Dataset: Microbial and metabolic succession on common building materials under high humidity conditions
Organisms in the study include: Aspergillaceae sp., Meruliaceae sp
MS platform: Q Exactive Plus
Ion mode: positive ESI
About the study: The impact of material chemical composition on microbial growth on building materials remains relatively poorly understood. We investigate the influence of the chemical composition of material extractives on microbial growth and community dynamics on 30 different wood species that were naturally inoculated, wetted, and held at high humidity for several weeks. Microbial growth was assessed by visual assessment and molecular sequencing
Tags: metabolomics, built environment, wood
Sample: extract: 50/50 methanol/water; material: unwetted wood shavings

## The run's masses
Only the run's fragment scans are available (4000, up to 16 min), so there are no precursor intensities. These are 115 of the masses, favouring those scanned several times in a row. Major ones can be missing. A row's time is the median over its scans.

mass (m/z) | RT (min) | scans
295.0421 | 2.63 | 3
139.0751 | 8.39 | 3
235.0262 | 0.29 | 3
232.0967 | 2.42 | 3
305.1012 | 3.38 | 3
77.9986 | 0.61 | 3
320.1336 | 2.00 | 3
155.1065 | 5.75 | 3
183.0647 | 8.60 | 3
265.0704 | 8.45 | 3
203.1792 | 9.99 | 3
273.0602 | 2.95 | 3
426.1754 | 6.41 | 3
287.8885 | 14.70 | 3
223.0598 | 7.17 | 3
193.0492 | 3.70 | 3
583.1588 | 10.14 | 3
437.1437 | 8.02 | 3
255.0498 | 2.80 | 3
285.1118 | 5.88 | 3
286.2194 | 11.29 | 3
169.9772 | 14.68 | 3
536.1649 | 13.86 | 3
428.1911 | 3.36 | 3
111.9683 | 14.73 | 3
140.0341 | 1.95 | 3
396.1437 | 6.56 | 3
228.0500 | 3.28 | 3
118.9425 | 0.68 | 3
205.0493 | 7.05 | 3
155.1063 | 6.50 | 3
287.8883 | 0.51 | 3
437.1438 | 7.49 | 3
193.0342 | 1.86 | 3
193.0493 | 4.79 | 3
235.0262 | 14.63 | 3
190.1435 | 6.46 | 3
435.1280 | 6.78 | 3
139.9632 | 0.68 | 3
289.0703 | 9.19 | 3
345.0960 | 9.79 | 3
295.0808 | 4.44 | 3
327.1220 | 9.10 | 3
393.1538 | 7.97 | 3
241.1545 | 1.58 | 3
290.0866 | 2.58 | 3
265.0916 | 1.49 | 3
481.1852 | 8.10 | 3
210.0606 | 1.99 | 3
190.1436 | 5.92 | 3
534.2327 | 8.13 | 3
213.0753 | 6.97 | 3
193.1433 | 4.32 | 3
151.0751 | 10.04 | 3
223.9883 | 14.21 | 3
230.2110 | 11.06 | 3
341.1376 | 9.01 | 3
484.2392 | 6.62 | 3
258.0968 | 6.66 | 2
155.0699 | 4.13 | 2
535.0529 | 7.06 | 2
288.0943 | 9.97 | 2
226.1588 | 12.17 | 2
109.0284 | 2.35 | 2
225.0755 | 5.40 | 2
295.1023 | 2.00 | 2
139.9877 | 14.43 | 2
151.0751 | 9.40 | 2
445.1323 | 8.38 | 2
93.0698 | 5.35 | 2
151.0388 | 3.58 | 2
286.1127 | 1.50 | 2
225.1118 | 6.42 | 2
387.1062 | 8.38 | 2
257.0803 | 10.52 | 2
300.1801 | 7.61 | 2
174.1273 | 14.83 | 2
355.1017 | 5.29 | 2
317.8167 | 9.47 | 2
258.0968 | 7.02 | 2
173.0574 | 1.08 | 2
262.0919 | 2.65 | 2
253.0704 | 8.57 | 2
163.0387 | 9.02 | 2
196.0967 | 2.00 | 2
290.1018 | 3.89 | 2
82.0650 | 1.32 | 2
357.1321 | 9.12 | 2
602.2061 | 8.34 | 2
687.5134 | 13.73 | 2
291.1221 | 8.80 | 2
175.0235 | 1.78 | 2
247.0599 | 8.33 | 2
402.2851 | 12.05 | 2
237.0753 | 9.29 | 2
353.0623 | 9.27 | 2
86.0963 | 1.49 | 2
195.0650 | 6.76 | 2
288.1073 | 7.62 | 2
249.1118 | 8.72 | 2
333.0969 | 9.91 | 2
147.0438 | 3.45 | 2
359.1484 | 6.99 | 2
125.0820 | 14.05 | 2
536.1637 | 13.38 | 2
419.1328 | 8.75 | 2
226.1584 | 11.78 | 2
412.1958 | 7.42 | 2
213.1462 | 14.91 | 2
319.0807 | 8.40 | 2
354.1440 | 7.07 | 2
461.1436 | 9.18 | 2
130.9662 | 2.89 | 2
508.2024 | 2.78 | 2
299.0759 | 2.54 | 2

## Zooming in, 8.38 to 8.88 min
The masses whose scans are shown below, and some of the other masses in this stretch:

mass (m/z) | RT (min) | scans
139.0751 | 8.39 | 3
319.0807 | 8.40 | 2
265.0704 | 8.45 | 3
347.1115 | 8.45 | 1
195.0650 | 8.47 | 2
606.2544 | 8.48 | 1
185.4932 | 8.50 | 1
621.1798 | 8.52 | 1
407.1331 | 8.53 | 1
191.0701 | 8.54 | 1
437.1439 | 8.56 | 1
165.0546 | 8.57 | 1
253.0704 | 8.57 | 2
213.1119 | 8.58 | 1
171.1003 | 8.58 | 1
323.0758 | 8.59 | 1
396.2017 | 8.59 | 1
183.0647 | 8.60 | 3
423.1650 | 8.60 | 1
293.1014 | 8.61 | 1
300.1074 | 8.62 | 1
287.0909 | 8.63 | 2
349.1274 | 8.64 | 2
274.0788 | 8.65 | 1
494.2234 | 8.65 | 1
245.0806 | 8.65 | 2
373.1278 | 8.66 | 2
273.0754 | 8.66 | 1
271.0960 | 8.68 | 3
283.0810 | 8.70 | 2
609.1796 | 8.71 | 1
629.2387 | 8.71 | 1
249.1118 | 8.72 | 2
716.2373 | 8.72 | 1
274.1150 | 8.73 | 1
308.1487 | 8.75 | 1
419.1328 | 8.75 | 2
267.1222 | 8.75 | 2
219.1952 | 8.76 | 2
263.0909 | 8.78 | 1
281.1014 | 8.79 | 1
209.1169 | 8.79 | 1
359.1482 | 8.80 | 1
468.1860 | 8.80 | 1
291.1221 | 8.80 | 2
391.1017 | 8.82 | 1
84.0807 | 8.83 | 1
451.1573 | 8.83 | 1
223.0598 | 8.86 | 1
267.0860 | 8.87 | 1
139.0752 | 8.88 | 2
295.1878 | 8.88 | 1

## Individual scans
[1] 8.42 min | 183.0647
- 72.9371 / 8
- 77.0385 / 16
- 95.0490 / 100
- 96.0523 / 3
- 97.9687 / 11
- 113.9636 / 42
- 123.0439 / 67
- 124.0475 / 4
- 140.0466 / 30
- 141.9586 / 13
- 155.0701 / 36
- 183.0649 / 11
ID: The ion is C9H11O4+. May be an in-source fragment. (p = 1.00).
Fragment ions: 77.0385 C6H5+ | 95.0490 C6H7O+ loss of C3H4O3 | 123.0439 C7H7O2+ loss of C2H4O2 | 140.0466 C7H8O3+• | 155.0701 C8H11O3+ loss of CO | 183.0649 precursor

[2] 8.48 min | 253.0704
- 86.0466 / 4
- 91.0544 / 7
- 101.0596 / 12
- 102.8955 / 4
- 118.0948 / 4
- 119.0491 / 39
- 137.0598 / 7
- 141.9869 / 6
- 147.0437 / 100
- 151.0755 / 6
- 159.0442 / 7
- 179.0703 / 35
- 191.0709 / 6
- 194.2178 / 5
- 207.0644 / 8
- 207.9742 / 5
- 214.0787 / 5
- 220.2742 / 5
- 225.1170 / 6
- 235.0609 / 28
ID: Ion C12H13O6+, likely [M+H]+ of C12H12O6; structure open. (p = 0.87).
Fragment ions: 91.0544 C7H7+ | 101.0596 C5H9O2+ | 119.0491 C8H7O+ | 137.0598 C8H9O2+ | 147.0437 C9H7O2+ | 151.0755 C9H11O2+ | 159.0442 C10H7O2+ loss of C2H6O4 | 179.0703 C10H11O3+ loss of C2H2O3 | 191.0709 C11H11O3+ loss of CH2O3 | 207.0644 C11H11O4+ loss of CH2O2

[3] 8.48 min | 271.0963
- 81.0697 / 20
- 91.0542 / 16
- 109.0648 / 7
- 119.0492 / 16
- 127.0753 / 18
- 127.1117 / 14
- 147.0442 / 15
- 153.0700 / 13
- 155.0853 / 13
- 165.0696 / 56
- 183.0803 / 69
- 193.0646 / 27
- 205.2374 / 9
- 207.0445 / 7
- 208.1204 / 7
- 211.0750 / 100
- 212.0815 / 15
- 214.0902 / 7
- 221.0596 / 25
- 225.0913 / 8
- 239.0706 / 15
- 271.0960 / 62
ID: The ion is C16H15O4+. (p = 1.00). Class: Stilbenes.
Fragment ions: 81.0697 C6H9+ | 91.0542 C7H7+ | 109.0648 C7H9O+ | 119.0492 C8H7O+ | 147.0442 C9H7O2+ | 153.0700 C12H9+ | 155.0853 C12H11+ | 165.0696 C13H9+ | 183.0803 C13H11O+ loss of C3H4O3 | 193.0646 C14H9O+ loss of C2H6O3 | 211.0750 C14H11O2+ loss of C2H4O2 | 221.0596 C15H9O2+ | 225.0913 C15H13O2+ loss of CH2O2 | 239.0706 C15H11O3+ loss of CH4O | 271.0960 precursor

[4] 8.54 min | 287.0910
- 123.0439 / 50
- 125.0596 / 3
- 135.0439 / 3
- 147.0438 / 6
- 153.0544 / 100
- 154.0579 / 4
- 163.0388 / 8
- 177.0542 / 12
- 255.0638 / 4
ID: Ion C16H15O5+, likely [M+H]+ of C16H14O5; structure open. (p = 0.98). Class: Isoflavonoids.
Fragment ions: 123.0439 C7H7O2+ | 147.0438 C9H7O2+ | 153.0544 C8H9O3+ | 163.0388 C9H7O3+ | 177.0542 C10H9O3+

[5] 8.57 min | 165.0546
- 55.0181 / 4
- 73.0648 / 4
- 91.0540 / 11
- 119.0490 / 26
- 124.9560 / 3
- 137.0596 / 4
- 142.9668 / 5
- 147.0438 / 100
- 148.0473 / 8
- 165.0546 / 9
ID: The ion is C9H9O3+. (p = 1.00). Class: Cinnamic acids and derivatives.
Fragment ions: 91.0540 C7H7+ loss of C2H2O3 | 119.0490 C8H7O+ loss of CH2O2 | 147.0438 C9H7O2+ loss of H2O | 165.0546 precursor

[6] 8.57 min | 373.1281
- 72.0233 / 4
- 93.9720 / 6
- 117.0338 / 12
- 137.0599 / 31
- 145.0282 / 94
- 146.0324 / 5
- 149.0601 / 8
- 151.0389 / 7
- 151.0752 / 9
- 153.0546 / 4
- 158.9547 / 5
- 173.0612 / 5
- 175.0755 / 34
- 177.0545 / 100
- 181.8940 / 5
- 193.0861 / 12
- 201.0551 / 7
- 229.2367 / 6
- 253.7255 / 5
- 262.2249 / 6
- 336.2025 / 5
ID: The ion is C20H21O7+. (p = 0.96).
Fragment ions: 117.0338 C8H5O+ | 137.0599 C8H9O2+ | 145.0282 C9H5O2+ | 149.0601 C9H9O2+ | 151.0389 C8H7O3+ | 151.0752 C9H11O2+ | 153.0546 C8H9O3+ | 175.0755 C11H11O2+ | 177.0545 C10H9O3+ | 193.0861 C11H13O3+ | 201.0551 C12H9O3+

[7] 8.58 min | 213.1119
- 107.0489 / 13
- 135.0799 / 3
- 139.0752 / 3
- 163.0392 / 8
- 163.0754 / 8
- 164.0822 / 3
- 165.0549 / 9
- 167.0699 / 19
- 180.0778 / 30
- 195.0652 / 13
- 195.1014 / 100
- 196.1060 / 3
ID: Ion C11H17O4+, likely [M+H]+ of C11H16O4; structure open. (p = 0.98).
Fragment ions: 107.0489 C7H7O+ | 163.0754 C10H11O2+ | 165.0549 C9H9O3+ | 167.0699 C9H11O3+ loss of C2H6O | 180.0778 C10H12O3+• | 195.1014 C11H15O3+ loss of H2O

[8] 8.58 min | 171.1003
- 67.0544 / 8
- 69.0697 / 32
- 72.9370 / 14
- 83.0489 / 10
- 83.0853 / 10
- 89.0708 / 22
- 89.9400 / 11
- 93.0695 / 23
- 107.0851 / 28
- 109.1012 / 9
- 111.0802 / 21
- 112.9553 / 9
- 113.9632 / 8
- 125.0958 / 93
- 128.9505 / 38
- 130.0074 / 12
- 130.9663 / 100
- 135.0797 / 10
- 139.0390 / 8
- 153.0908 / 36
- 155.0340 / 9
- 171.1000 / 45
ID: Ion C9H15O3+, likely [M+H]+ of C9H14O3; structure open. (p = 0.90).
Fragment ions: 67.0544 C5H7+ | 69.0697 C5H9+ | 83.0489 C5H7O+ loss of C4H8O2 | 83.0853 C6H11+ loss of C3H4O3 | 93.0695 C7H9+ loss of C2H6O3 | 107.0851 C8H11+ loss of CH2O2 + H2O | 109.1012 C8H13+ loss of CH2O3 | 111.0802 C7H11O+ loss of C2H4O2 | 125.0958 C8H13O+ loss of CH2O2 | 135.0797 C9H11O+ loss of 2 H2O | 153.0908 C9H13O2+ loss of H2O | 171.1000 precursor

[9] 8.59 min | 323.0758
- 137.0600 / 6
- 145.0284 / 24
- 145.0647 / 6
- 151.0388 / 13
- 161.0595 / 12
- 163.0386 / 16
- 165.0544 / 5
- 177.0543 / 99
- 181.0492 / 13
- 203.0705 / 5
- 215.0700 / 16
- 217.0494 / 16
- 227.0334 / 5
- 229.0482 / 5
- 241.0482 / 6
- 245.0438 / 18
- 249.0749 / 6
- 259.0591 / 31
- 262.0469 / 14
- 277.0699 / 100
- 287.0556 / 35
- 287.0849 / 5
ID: Ion C15H15O8+, likely [M+H]+ of C15H14O8; structure open. (p = 0.95).
Fragment ions: 137.0600 C8H9O2+ | 145.0284 C9H5O2+ | 145.0647 C10H9O+ | 151.0388 C8H7O3+ | 161.0595 C10H9O2+ | 163.0386 C9H7O3+ | 165.0544 C9H9O3+ | 177.0543 C10H9O3+ | 181.0492 C9H9O4+ | 203.0705 C12H11O3+ | 215.0700 C13H11O3+ | 217.0494 C12H9O4+ | 227.0334 C13H7O4+ | 229.0482 C13H9O4+ loss of C2H6O4 | 241.0482 C14H9O4+ | 245.0438 C13H9O5+ loss of C2H6O3 | 249.0749 C13H13O5+ loss of C2H2O3 | 259.0591 C14H11O5+ loss of CH2O2 + H2O | 262.0469 C13H10O6+• | 277.0699 C14H13O6+ loss of CH2O2 | 287.0556 C15H11O6+ loss of 2 H2O

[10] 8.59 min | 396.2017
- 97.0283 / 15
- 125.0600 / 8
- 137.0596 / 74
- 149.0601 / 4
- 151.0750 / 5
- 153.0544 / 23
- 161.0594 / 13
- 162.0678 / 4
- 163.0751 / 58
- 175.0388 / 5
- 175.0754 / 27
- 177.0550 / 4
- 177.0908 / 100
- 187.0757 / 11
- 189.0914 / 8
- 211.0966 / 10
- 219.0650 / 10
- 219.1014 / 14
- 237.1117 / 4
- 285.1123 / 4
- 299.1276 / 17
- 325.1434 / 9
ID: Ion C20H30NO7+, likely [M+NH4]+ of C20H26O7; structure open. (p = 0.96).
Candidates for C20H26O7 [M+NH4]+, with the chance of each: 0.11 4,7,9,9'-Tetrahydroxy-3,3'-dimethoxy-8-O-4'-neolignan, COc1cc(C(O)C(CO)Oc2ccc(CCCO)cc2OC)ccc1O | 0.06 7-hydroxysecoisolariciresinol, COc1cc(CC(CO)C(CO)C(O)c2ccc(O)c(OC)c2)ccc1O | 0.83 none of these
Fragment ions: 97.0283 C5H5O2+ | 125.0600 C7H9O2+ | 137.0596 C8H9O2+ | 151.0750 C9H11O2+ | 153.0544 C8H9O3+ | 161.0594 C10H9O2+ | 163.0751 C10H11O2+ | 175.0388 C10H7O3+ | 175.0754 C11H11O2+ | 177.0908 C11H13O2+ | 187.0757 C12H11O2+ | 189.0914 C12H13O2+ | 211.0966 C11H15O4+ | 219.0650 C12H11O4+ | 219.1014 C13H15O3+ | 237.1117 C13H17O4+ | 285.1123 C17H17O4+ | 299.1276 C18H19O4+ | 325.1434 C20H21O4+

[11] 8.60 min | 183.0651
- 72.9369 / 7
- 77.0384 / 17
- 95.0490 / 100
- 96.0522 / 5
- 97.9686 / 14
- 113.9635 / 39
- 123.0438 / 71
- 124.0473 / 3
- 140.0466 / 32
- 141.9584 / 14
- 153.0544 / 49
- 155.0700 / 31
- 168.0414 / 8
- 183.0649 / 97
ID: The ion is C9H11O4+. (p = 1.00).
Fragment ions: 77.0384 C6H5+ | 95.0490 C6H7O+ loss of C3H4O3 | 123.0438 C7H7O2+ loss of C2H4O2 | 140.0466 C7H8O3+• | 153.0544 C8H9O3+ loss of CH2O | 155.0700 C8H11O3+ loss of CO | 183.0649 precursor

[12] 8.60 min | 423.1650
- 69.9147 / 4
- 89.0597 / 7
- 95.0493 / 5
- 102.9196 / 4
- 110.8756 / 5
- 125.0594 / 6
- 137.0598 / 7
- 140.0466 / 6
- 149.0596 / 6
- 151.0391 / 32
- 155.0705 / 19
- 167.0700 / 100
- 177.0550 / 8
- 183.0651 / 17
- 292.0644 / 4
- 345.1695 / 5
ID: Best ion formula, uncertain: C21H27O9+. (p = 0.87).
Fragment ions: 89.0597 C4H9O2+ | 95.0493 C6H7O+ | 125.0594 C7H9O2+ | 137.0598 C8H9O2+ | 149.0596 C9H9O2+ | 151.0391 C8H7O3+ | 155.0705 C8H11O3+ | 167.0700 C9H11O3+ | 177.0550 C10H9O3+ | 183.0651 C9H11O4+ | 345.1695 C20H25O5+ loss of CH2O4

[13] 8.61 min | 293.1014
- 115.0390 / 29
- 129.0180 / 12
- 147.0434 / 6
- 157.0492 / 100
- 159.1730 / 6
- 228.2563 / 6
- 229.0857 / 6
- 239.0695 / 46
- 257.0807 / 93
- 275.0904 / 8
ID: Ion C15H17O6+, likely [M+H]+ of C15H16O6; structure open. (p = 1.00).
Candidates for C15H16O6 [M+H]+, with the chance of each: 0.10 Altenuene, COc1cc(O)c2c(c1)C1=CC(O)C(O)CC1(C)OC2=O | 0.90 none of these
Fragment ions: 115.0390 C5H7O3+ | 129.0180 C5H5O4+ | 147.0434 C9H7O2+ | 157.0492 C7H9O4+ | 229.0857 C14H13O3+ loss of CH2O2 + H2O | 239.0695 C15H11O3+ loss of 3 H2O | 257.0807 C15H13O4+ loss of 2 H2O | 275.0904 C15H15O5+ loss of H2O

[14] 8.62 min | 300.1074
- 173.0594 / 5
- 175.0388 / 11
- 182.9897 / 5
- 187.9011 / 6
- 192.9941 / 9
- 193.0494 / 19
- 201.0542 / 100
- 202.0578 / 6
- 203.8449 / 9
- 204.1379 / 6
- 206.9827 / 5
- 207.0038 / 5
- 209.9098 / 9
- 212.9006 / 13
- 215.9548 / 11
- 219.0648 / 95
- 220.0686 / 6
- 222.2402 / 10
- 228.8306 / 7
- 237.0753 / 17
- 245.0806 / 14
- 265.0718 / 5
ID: The ion is C13H18NO7+. This ion alone may not settle the call. (p = 0.93).
Fragment ions: 173.0594 C11H9O2+ | 175.0388 C10H7O3+ | 193.0494 C10H9O4+ | 201.0542 C12H9O3+ | 219.0648 C12H11O4+ | 237.0753 C12H13O5+ loss of CH5NO2

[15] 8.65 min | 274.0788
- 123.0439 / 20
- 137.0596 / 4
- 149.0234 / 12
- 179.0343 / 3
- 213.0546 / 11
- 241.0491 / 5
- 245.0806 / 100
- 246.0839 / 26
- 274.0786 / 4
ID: Ion C15H13O5+, likely [M+H]+ of C15H12O5; structure open. The selected precursor is its M+1 isotope peak. (p = 0.83)

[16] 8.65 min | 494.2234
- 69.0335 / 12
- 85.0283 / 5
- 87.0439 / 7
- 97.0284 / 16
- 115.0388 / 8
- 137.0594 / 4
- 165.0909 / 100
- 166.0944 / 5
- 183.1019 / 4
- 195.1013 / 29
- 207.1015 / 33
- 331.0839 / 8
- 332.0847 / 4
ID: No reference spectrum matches. No confident formula. Small ions: 115.0388 C5H7O3+, 97.0284 C5H5O2+, 87.0439 C4H7O2+, 85.0283 C4H5O2+, 69.0335 C4H5O+.

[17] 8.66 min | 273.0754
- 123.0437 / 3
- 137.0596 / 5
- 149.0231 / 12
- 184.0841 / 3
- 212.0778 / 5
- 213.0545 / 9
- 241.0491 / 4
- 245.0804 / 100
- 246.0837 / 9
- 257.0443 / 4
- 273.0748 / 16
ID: Ion C15H13O5+, likely [M+H]+ of C15H12O5; structure open. (p = 0.88).
Fragment ions: 137.0596 C8H9O2+ | 149.0231 C8H5O3+ | 213.0545 C13H9O3+ loss of C2H4O2 | 241.0491 C14H9O4+ loss of CH4O | 245.0804 C14H13O4+ loss of CO | 257.0443 C14H9O5+ loss of CH4 | 273.0748 precursor

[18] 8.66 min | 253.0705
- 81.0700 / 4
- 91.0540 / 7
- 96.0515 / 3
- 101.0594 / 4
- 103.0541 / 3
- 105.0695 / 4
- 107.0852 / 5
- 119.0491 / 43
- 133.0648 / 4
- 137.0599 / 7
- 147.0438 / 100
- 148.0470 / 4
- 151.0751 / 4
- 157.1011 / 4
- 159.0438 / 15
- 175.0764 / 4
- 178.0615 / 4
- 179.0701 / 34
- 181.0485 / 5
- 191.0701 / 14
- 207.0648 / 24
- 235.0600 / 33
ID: Ion C12H13O6+, likely [M+H]+ of C12H12O6; structure open. (p = 0.88).
Fragment ions: 91.0540 C7H7+ | 105.0695 C8H9+ | 107.0852 C8H11+ | 119.0491 C8H7O+ | 133.0648 C9H9O+ | 137.0599 C8H9O2+ | 147.0438 C9H7O2+ | 159.0438 C10H7O2+ loss of C2H6O4 | 179.0701 C10H11O3+ loss of C2H2O3 | 181.0485 C9H9O4+ loss of C3H4O2 | 191.0701 C11H11O3+ loss of CH2O3 | 207.0648 C11H11O4+ loss of CH2O2 | 235.0600 C12H11O5+ loss of H2O

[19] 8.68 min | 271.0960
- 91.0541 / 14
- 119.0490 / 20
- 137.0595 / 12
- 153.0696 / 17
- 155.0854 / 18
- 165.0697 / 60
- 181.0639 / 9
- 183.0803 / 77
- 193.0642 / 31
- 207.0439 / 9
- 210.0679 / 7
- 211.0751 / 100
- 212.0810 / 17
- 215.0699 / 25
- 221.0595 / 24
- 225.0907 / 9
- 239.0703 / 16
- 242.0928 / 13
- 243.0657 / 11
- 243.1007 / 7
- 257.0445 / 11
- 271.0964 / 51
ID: The ion is C16H15O4+. (p = 1.00). Class: Stilbenes.
Fragment ions: 91.0541 C7H7+ | 119.0490 C8H7O+ | 137.0595 C8H9O2+ | 153.0696 C12H9+ | 155.0854 C12H11+ | 165.0697 C13H9+ | 181.0639 C13H9O+ loss of C3H6O3 | 183.0803 C13H11O+ loss of C3H4O3 | 193.0642 C14H9O+ loss of C2H6O3 | 211.0751 C14H11O2+ loss of C2H4O2 | 215.0699 C13H11O3+ loss of C3H4O | 221.0595 C15H9O2+ | 225.0907 C15H13O2+ loss of CH2O2 | 239.0703 C15H11O3+ loss of CH4O | 242.0928 C15H14O3+• | 243.0657 C14H11O4+ loss of C2H4 | 243.1007 C15H15O3+ loss of CO | 271.0964 precursor

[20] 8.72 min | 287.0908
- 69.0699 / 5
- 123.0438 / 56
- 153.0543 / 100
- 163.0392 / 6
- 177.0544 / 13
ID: The ion is C16H15O5+. (p = 1.00). Class: Isoflavonoids.
Fragment ions: 69.0699 C5H9+ | 123.0438 C7H7O2+ | 153.0543 C8H9O3+ | 163.0392 C9H7O3+ | 177.0544 C10H9O3+

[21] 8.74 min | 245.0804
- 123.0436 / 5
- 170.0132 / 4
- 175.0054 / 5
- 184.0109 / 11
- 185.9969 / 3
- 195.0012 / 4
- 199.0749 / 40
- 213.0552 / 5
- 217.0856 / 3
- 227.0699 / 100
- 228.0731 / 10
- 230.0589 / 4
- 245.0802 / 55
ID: The ion is C14H13O4+. (p = 1.00).
Fragment ions: 123.0436 C7H7O2+ | 199.0749 C13H11O2+ loss of CH2O2 | 213.0552 C13H9O3+ loss of CH4O | 227.0699 C14H11O3+ loss of H2O | 245.0802 precursor

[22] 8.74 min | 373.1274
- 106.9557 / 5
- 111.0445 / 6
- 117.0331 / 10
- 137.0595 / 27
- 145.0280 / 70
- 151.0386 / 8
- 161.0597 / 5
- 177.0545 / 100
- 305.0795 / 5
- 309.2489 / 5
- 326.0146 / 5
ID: The ion is C20H21O7+. (p = 0.96).
Fragment ions: 111.0445 C6H7O2+ | 117.0331 C8H5O+ | 137.0595 C8H9O2+ | 145.0280 C9H5O2+ | 151.0386 C8H7O3+ | 161.0597 C10H9O2+ | 177.0545 C10H9O3+ | 305.0795 C19H13O4+

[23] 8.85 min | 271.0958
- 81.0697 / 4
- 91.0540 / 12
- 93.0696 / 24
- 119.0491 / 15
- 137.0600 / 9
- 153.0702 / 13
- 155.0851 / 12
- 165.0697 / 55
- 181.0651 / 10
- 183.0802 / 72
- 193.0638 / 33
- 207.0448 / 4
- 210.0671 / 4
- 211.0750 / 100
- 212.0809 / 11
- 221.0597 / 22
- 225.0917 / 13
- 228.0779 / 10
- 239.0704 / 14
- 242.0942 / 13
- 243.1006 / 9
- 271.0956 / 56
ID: The ion is C16H15O4+. (p = 1.00). Class: Stilbenes.
Fragment ions: 81.0697 C6H9+ | 91.0540 C7H7+ | 93.0696 C7H9+ | 119.0491 C8H7O+ | 137.0600 C8H9O2+ | 153.0702 C12H9+ | 155.0851 C12H11+ | 165.0697 C13H9+ | 181.0651 C13H9O+ loss of C3H6O3 | 183.0802 C13H11O+ loss of C3H4O3 | 193.0638 C14H9O+ loss of C2H6O3 | 211.0750 C14H11O2+ loss of C2H4O2 | 221.0597 C15H9O2+ | 225.0917 C15H13O2+ loss of CH2O2 | 228.0779 C14H12O3+• | 239.0704 C15H11O3+ loss of CH4O | 242.0942 C15H14O3+• | 243.1006 C15H15O3+ loss of CO | 271.0956 precursor

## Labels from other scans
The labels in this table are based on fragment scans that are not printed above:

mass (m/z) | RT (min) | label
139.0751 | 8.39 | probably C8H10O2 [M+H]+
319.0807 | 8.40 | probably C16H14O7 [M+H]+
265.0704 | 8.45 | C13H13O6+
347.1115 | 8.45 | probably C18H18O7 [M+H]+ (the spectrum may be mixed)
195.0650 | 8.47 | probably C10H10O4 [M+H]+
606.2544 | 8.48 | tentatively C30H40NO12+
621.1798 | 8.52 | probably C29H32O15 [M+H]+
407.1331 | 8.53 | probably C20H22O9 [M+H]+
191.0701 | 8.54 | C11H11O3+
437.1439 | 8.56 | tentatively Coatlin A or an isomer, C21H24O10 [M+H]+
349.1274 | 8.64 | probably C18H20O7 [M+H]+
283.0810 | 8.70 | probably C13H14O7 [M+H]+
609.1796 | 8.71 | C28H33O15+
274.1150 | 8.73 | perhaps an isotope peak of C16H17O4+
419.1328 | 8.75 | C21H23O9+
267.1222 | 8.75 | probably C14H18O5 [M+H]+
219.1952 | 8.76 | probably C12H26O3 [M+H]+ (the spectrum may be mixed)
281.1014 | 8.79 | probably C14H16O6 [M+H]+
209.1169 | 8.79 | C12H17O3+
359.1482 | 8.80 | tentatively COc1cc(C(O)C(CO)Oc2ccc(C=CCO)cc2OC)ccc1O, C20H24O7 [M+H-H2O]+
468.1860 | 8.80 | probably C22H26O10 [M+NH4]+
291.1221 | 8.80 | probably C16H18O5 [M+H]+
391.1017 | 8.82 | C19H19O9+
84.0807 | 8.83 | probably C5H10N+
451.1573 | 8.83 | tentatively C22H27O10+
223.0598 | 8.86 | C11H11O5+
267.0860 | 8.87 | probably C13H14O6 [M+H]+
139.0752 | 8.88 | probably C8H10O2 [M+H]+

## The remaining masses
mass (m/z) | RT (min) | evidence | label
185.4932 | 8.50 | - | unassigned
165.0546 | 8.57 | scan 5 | C9H9O3+
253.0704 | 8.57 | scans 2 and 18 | probably C12H12O6 [M+H]+
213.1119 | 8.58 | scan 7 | probably C11H16O4 [M+H]+
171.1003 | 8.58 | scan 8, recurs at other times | probably C9H14O3 [M+H]+ (perhaps background, or a peak's tail)
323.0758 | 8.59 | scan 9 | probably C15H14O8 [M+H]+
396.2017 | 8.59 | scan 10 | probably C20H26O7 [M+NH4]+
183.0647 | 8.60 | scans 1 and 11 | C9H11O4+
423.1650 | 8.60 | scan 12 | tentatively C21H27O9+
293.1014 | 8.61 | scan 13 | probably C15H16O6 [M+H]+
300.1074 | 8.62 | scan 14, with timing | probably [M+NH4]+ of the molecule that gives 283.0810 (C13H14O7)
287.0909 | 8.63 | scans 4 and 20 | probably C16H14O5 [M+H]+
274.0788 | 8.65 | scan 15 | perhaps an isotope peak of C15H13O5+
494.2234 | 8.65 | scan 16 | unassigned
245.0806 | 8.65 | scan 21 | C14H13O4+
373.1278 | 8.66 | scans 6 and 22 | C20H21O7+
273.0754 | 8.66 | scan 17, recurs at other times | probably C15H12O5 [M+H]+ (perhaps background, or a peak's tail)
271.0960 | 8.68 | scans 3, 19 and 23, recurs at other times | C16H15O4+ (perhaps background, or a peak's tail)
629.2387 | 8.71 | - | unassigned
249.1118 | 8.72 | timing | probably [M+H-H2O]+ of the molecule that gives 267.1222 (C14H18O5)
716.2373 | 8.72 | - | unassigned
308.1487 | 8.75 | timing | probably [M+NH4]+ of the molecule that gives 291.1221 (C16H18O5)
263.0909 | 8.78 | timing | probably [M+H-H2O]+ of the molecule that gives 281.1014 (C14H16O6)
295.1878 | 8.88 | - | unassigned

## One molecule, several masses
- At 8.70 min, 2 masses probably come from one molecule, C13H14O7: 283.0810 [M+H]+ and 300.1074 [M+NH4]+.
- At 8.75 min, 2 masses probably come from one molecule, C14H18O5: 267.1222 [M+H]+ and 249.1118 [M+H-H2O]+.
- At 8.79 min, 2 masses probably come from one molecule, C14H16O6: 281.1014 [M+H]+ and 263.0909 [M+H-H2O]+.
- At 8.80 min, 2 masses probably come from one molecule, C16H18O5: 291.1221 [M+H]+ and 308.1487 [M+NH4]+.